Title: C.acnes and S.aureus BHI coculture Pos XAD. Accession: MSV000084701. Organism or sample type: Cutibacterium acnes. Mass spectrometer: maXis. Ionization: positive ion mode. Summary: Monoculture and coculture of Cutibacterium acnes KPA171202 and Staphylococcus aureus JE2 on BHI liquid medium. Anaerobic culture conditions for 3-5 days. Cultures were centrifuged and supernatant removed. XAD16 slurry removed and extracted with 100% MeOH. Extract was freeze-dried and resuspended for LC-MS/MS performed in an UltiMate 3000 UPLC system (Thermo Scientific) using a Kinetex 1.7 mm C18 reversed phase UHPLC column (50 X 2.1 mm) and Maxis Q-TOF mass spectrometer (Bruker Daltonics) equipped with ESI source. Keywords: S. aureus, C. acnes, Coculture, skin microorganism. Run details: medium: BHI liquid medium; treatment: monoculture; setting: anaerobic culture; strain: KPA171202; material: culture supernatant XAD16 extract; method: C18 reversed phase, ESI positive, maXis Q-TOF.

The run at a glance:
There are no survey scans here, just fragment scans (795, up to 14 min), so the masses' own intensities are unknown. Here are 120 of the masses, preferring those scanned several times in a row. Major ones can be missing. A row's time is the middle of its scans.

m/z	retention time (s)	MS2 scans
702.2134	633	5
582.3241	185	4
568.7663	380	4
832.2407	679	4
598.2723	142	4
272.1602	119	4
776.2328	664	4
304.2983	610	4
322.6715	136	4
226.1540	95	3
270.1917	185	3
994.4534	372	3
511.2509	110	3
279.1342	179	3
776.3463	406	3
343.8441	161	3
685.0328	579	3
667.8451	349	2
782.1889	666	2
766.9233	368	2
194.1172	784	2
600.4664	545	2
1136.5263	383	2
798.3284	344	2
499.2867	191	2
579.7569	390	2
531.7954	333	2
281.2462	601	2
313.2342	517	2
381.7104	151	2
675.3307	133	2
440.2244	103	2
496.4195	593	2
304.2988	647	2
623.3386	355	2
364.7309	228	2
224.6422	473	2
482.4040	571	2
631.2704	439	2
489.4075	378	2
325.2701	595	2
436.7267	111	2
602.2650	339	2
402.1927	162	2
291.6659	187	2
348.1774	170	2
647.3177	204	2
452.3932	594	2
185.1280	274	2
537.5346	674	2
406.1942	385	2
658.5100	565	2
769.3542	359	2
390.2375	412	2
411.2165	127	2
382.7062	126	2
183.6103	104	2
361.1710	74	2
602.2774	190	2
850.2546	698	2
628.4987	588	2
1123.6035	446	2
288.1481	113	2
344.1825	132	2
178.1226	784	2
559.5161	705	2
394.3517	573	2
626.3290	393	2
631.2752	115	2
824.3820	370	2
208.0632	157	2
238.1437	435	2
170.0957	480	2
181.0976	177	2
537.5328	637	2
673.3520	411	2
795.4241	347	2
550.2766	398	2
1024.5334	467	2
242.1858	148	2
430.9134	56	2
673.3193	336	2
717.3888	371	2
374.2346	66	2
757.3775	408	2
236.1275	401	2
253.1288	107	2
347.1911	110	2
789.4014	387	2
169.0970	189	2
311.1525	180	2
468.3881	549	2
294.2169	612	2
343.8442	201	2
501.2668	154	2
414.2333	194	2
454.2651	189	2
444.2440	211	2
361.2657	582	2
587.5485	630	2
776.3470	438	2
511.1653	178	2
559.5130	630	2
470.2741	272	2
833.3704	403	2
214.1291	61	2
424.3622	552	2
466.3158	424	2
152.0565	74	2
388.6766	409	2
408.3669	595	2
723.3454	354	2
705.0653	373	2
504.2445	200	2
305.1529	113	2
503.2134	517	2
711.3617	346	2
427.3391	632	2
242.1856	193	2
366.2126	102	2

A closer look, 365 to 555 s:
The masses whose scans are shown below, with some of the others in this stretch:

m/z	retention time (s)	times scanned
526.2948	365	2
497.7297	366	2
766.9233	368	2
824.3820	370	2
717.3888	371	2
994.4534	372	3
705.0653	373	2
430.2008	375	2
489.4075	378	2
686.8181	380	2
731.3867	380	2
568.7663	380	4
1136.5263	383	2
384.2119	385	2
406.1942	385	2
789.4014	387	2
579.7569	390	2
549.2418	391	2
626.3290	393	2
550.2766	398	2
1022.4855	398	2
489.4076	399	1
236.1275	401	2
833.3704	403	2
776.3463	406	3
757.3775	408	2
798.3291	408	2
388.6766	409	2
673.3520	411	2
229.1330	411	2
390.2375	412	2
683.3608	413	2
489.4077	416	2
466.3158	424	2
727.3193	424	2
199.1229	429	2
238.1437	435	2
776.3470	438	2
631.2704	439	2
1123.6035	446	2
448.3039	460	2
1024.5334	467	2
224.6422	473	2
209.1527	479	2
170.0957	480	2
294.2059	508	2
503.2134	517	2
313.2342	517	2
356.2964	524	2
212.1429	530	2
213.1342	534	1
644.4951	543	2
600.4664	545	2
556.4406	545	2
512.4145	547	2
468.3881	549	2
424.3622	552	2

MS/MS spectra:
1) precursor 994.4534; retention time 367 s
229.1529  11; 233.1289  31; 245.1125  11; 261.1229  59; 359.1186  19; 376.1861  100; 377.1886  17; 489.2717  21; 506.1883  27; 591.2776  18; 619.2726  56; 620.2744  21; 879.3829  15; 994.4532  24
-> Ion formula probably C47H64N9O15+.
Fragment ions: m/z 994.4532 precursor; m/z 879.3829 C42H55N8O13+; m/z 261.1229 C14H17N2O3+; m/z 245.1125 C10H17N2O5+; m/z 233.1289 C13H17N2O2+

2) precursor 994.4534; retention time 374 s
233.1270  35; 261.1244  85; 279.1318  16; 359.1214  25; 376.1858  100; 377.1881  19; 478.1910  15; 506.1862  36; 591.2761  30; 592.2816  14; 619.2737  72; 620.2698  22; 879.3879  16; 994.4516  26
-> Ion formula probably C47H64N9O15+.
Fragment ions: m/z 994.4516 precursor; m/z 261.1244 C14H17N2O3+

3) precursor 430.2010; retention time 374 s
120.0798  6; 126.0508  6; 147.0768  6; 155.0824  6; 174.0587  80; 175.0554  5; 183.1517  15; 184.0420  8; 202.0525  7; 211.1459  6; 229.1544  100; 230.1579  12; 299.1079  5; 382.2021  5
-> Ion C19H32N3O6S+, likely [M+H]+ of C19H31N3O6S; structure open. Likely class: Carboxylic acids and derivatives.
Fragment ions: m/z 229.1544 C11H21N2O3+; m/z 202.0525 C8H12NO3S+; m/z 184.0420 C8H10NO2S+; m/z 174.0587 C7H12NO2S+; m/z 147.0768 C5H11N2O3+; m/z 120.0798 C8H10N+

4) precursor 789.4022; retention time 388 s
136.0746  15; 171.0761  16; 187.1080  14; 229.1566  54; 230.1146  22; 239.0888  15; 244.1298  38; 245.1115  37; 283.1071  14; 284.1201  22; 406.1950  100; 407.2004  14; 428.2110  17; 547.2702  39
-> Ion formula probably C36H58N6NaO12+. Another ion of the same compound would help confirm this.
Fragment ions: m/z 229.1566 C14H22NaO+; m/z 171.0761 C7H11N2O3+; m/z 136.0746 C8H10NO+

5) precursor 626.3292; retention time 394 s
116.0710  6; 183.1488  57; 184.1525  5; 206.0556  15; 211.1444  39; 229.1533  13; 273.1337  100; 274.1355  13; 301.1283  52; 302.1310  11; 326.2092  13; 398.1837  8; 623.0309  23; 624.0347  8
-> Ion C31H44N7O7+, likely [M+H]+ of C31H43N7O7; structure open.
Fragment ions: m/z 229.1533 C11H21N2O3+; m/z 211.1444 C11H19N2O2+; m/z 206.0556 C9H8N3O3+; m/z 183.1488 C10H19N2O+; m/z 116.0710 C5H10NO2+

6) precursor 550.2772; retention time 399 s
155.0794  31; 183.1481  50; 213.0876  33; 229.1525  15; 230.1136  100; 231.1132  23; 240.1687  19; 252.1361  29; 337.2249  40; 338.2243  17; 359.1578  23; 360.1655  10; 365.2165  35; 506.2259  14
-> No confident formula. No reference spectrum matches.

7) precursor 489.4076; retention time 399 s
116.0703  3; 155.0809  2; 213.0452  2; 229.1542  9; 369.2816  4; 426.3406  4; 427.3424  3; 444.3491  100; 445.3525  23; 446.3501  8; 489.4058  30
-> Neutral losses: C2H7N to 444.3491. Tentative formulas, best first: C27H57N2O3S+, score 0.16. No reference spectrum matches.

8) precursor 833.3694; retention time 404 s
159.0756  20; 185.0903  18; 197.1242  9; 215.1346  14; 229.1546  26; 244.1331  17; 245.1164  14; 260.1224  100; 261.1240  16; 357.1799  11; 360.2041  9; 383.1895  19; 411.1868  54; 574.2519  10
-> Fragments with one fitting formula: 159.0756 C6H11N2O3+. No confident formula. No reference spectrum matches.

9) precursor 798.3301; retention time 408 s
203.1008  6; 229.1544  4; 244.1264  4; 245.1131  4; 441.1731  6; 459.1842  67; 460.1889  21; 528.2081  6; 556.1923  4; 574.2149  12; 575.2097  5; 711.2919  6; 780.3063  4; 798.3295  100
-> Ion C35H49N7NaO13+, likely [M+Na]+ of C35H49N7O13; structure open. Another ion of the same compound would help confirm this.
Fragment ions: m/z 798.3295 precursor; m/z 711.2919 C32H44N6NaO11+ loss of C3H5NO2; m/z 229.1544 C11H21N2O3+

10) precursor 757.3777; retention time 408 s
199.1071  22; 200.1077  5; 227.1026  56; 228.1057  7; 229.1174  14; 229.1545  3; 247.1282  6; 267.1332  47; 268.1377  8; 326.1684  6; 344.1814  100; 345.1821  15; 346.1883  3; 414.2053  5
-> Ion formula probably C37H53N6O11+.
Fragment ions: m/z 344.1814 C15H26N3O6+; m/z 247.1282 C10H19N2O5+; m/z 229.1174 C10H17N2O4+; m/z 199.1071 C9H15N2O3+

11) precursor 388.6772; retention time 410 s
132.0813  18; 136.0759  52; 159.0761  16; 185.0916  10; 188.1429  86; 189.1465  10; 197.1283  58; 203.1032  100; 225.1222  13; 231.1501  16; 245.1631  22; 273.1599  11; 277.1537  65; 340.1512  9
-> Fragments with one fitting formula: 159.0761 C6H11N2O3+, 136.0759 C8H10NO+, 132.0813 C9H10N+. Commonly read as 136.0759 (tyrosine immonium), though other structures fit. No confident formula. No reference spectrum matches.

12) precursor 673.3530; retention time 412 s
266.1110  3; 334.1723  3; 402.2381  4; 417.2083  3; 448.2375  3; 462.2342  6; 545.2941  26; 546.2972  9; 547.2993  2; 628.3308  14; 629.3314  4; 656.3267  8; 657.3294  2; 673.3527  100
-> Ion C31H50N6NaO9+, likely [M+Na]+ of C31H50N6O9; structure open.
Fragment ions: m/z 673.3527 precursor; m/z 656.3267 C31H47N5NaO9+ loss of NH3; m/z 628.3308 C30H47N5NaO8+ loss of CH3NO; m/z 266.1110 C10H17N3NaO4+

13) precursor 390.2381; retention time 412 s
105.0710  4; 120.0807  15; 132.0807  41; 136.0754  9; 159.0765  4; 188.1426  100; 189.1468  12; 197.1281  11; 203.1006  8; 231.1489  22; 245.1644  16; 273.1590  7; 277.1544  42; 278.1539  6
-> Ion formula probably C21H32N3O4+.
Fragment ions: m/z 278.1539 C19H20NO+; m/z 277.1544 C15H21N2O3+; m/z 273.1590 C16H21N2O2+; m/z 245.1644 C15H21N2O+; m/z 231.1489 C14H19N2O+; m/z 197.1281 C10H17N2O2+; m/z 188.1426 C13H18N+; m/z 136.0754 C8H10NO+; m/z 132.0807 C9H10N+; m/z 120.0807 C8H10N+

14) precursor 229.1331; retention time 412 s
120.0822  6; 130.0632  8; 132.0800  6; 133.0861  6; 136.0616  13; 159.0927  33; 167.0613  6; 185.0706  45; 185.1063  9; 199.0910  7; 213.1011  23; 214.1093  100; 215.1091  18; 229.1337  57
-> Tentatively Aureusimine B, CC(C)c1ncc(Cc2ccccc2)[nH]c1=O (C14H16N2O, [M+H]+). This scan alone may not settle the call.
Chance of each structure for C14H16N2O [M+H]+: Aureusimine B, CC(C)c1ncc(Cc2ccccc2)[nH]c1=O 0.67; something else 0.33
Fragment ions: m/z 229.1337 precursor; m/z 214.1093 C13H14N2O+•; m/z 213.1011 C13H13N2O+ loss of CH4; m/z 185.1063 C12H13N2+ loss of C2H4O; m/z 185.0706 C11H9N2O+ loss of C3H8; m/z 132.0800 C9H10N+ loss of C5H7NO

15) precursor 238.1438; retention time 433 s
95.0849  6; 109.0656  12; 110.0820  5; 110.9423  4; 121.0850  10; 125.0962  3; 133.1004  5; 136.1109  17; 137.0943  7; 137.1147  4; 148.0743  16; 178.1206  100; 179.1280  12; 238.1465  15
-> Ion formula C13H20NO3+; adduct and structure open. This scan alone may not settle the call. Much of the strong signal is not assigned to this ion.

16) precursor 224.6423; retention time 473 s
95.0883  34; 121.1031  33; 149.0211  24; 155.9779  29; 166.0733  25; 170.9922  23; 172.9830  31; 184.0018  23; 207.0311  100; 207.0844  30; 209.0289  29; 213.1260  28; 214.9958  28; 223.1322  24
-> No confident formula. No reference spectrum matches.

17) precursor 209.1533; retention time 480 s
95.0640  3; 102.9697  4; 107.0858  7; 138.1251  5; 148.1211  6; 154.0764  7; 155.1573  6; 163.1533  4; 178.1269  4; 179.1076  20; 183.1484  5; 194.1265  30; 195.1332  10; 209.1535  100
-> Ion formula C13H21O2+; adduct and structure open. This scan alone may not settle the call.

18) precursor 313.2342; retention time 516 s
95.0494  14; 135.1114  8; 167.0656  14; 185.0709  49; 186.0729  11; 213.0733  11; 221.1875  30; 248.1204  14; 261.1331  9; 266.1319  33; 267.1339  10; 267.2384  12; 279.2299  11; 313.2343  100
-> Fragments with one fitting formula: 95.0494 C6H7O+. No confident formula. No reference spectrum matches.

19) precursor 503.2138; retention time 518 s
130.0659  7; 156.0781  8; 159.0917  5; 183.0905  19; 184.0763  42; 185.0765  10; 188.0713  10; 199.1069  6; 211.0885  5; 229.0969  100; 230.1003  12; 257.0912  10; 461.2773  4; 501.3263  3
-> Fragments with one fitting formula: 159.0917 C10H11N2+, 130.0659 C9H8N+. No confident formula. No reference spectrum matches.

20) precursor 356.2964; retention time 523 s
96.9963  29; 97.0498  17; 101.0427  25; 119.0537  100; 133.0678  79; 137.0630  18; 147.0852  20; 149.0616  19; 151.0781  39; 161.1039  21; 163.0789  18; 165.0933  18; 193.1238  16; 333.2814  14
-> Fragments with one fitting formula: 97.0498 C3H5N4+. No confident formula. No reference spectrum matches.

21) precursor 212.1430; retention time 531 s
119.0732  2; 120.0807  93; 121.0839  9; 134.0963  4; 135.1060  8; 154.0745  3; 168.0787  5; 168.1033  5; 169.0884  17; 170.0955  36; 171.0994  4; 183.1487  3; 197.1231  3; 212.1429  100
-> Tentatively N-phenyl-4-propan-2-ylaniline, CC(C)c1ccc(Nc2ccccc2)cc1 (C15H17N, [M+H]+). Likely class: Benzene and substituted derivatives. This scan alone may not settle the call.
Chance of each structure for C15H17N [M+H]+: N-phenyl-4-propan-2-ylaniline, CC(C)c1ccc(Nc2ccccc2)cc1 0.51; something else 0.49
Fragment ions: m/z 212.1429 precursor; m/z 170.0955 C12H12N+ loss of C3H6; m/z 169.0884 C12H11N+•; m/z 120.0807 C8H10N+ loss of C7H8

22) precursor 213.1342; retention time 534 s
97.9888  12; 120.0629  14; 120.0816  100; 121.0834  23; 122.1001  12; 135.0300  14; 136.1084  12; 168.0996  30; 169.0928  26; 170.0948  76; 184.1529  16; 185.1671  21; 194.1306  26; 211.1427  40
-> No confident formula. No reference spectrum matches.

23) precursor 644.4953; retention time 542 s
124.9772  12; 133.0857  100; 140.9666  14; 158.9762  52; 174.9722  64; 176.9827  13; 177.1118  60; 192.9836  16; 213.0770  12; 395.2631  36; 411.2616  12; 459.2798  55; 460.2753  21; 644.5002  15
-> Ion formula probably C32H70NO11+. This scan alone may not settle the call.
Fragment ions: m/z 644.5002 precursor; m/z 460.2753 C19H42NO11+; m/z 459.2798 C20H43O11+; m/z 177.1118 C8H17O4+; m/z 133.0857 C6H13O3+

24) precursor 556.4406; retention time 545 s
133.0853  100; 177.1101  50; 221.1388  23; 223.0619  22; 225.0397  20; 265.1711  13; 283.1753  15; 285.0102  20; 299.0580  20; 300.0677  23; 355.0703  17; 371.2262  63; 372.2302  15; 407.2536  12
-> Ion C28H62NO9+, likely [M+NH4]+ of C28H58O9; structure open.

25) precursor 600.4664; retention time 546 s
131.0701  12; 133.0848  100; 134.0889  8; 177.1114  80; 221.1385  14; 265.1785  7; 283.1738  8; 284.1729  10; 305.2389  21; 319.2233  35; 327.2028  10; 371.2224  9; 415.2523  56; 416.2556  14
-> Tentatively Polidocanol, CCCCCCCCCCCCOCCOCCOCCOCCOCCOCCOCCOCCOCCO or a related isomer (C30H62O10, [M+NH4]+). Likely class: Organooxygen compounds.
Fragment ions: m/z 415.2523 C18H39O10+; m/z 283.1738 C12H27O7+; m/z 265.1785 C16H25O3+; m/z 221.1385 C10H21O5+; m/z 177.1114 C8H17O4+; m/z 133.0848 C6H13O3+; m/z 131.0701 C6H11O3+

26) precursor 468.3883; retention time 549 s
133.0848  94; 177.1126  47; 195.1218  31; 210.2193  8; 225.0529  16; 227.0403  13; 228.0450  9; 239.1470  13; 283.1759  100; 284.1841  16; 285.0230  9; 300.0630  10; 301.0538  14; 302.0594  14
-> Ion C24H54NO7+, likely [M+NH4]+ of C24H50O7; structure open. Likely class: Organooxygen compounds.
Fragment ions: m/z 283.1759 C12H27O7+; m/z 239.1470 C10H23O6+; m/z 195.1218 C8H19O5+

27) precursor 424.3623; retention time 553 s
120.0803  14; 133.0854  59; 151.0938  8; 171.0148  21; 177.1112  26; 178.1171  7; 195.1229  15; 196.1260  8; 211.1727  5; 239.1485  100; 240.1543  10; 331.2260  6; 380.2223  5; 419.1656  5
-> [M+NH4]+ of C22H46O6; probably Laureth-5, CCCCCCCCCCCCOCCOCCOCCOCCOCCO or a near isomer. This scan alone may not settle the call.
Chance of each structure for C22H46O6 [M+NH4]+: Laureth-5, CCCCCCCCCCCCOCCOCCOCCOCCOCCO 0.33; something else 0.67
Fragment ions: m/z 239.1485 C10H23O6+; m/z 195.1229 C8H19O5+

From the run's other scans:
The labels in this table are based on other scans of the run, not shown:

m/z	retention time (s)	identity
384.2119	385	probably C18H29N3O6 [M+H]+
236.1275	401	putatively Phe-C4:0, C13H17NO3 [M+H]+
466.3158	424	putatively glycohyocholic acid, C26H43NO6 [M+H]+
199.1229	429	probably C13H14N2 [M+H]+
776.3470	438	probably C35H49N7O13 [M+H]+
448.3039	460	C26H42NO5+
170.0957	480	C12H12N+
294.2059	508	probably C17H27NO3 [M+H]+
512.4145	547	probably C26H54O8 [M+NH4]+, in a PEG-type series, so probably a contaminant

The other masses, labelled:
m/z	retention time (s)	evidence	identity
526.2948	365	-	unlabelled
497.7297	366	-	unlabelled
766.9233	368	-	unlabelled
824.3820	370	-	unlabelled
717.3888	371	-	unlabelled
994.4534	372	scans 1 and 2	tentatively C47H64N9O15+
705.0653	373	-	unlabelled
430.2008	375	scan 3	probably C19H31N3O6S [M+H]+
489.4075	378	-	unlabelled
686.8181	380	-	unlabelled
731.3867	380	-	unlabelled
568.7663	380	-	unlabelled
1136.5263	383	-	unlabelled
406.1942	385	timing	probably [M+Na]+ of the molecule that gives 384.2119 (C18H29N3O6)
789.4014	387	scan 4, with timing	probably [2M+Na]+ of the molecule that gives 384.2119 (C18H29N3O6)
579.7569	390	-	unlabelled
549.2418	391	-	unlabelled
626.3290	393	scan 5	probably C31H43N7O7 [M+H]+
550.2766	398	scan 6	unlabelled
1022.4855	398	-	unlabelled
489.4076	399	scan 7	unlabelled
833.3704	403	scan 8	unlabelled
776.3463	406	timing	probably [M+H]+ of the molecule that gives 798.3291 (C35H49N7O13)
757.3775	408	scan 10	tentatively C37H53N6O11+
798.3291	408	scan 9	probably C35H49N7O13 [M+Na]+
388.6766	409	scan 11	unlabelled
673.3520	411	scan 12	probably C31H50N6O9 [M+Na]+
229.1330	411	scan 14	tentatively Aureusimine B, C14H16N2O [M+H]+
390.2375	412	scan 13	tentatively C21H32N3O4+
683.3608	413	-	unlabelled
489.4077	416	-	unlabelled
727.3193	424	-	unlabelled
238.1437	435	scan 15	probably C13H20NO3+ (the spectrum may be mixed)
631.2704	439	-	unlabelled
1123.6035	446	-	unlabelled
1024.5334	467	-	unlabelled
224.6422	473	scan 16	unlabelled
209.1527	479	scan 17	probably C13H21O2+
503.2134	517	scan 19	unlabelled
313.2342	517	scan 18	unlabelled
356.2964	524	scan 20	unlabelled
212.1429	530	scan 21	tentatively N-phenyl-4-propan-2-ylaniline, C15H17N [M+H]+, usually a lab contaminant
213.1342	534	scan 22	unlabelled
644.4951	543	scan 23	tentatively C32H70NO11+, in a PEG-type series, so probably a contaminant
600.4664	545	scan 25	tentatively Polidocanol or an isomer, C30H62O10 [M+NH4]+, usually a lab contaminant
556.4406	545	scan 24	probably C28H58O9 [M+NH4]+, in a PEG-type series, so probably a contaminant
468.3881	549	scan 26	probably C24H50O7 [M+NH4]+, in a PEG-type series, so probably a contaminant
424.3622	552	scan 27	likely Laureth-5 or an isomer, C22H46O6 [M+NH4]+, usually a lab contaminant

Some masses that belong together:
- At 385 s, 3 masses probably come from one molecule, C18H29N3O6: 384.2119 [M+H]+, 406.1942 [M+Na]+ and 789.4014 [2M+Na]+.
- At 408 s, 2 masses probably come from one molecule, C35H49N7O13: 798.3291 [M+Na]+ and 776.3463 [M+H]+.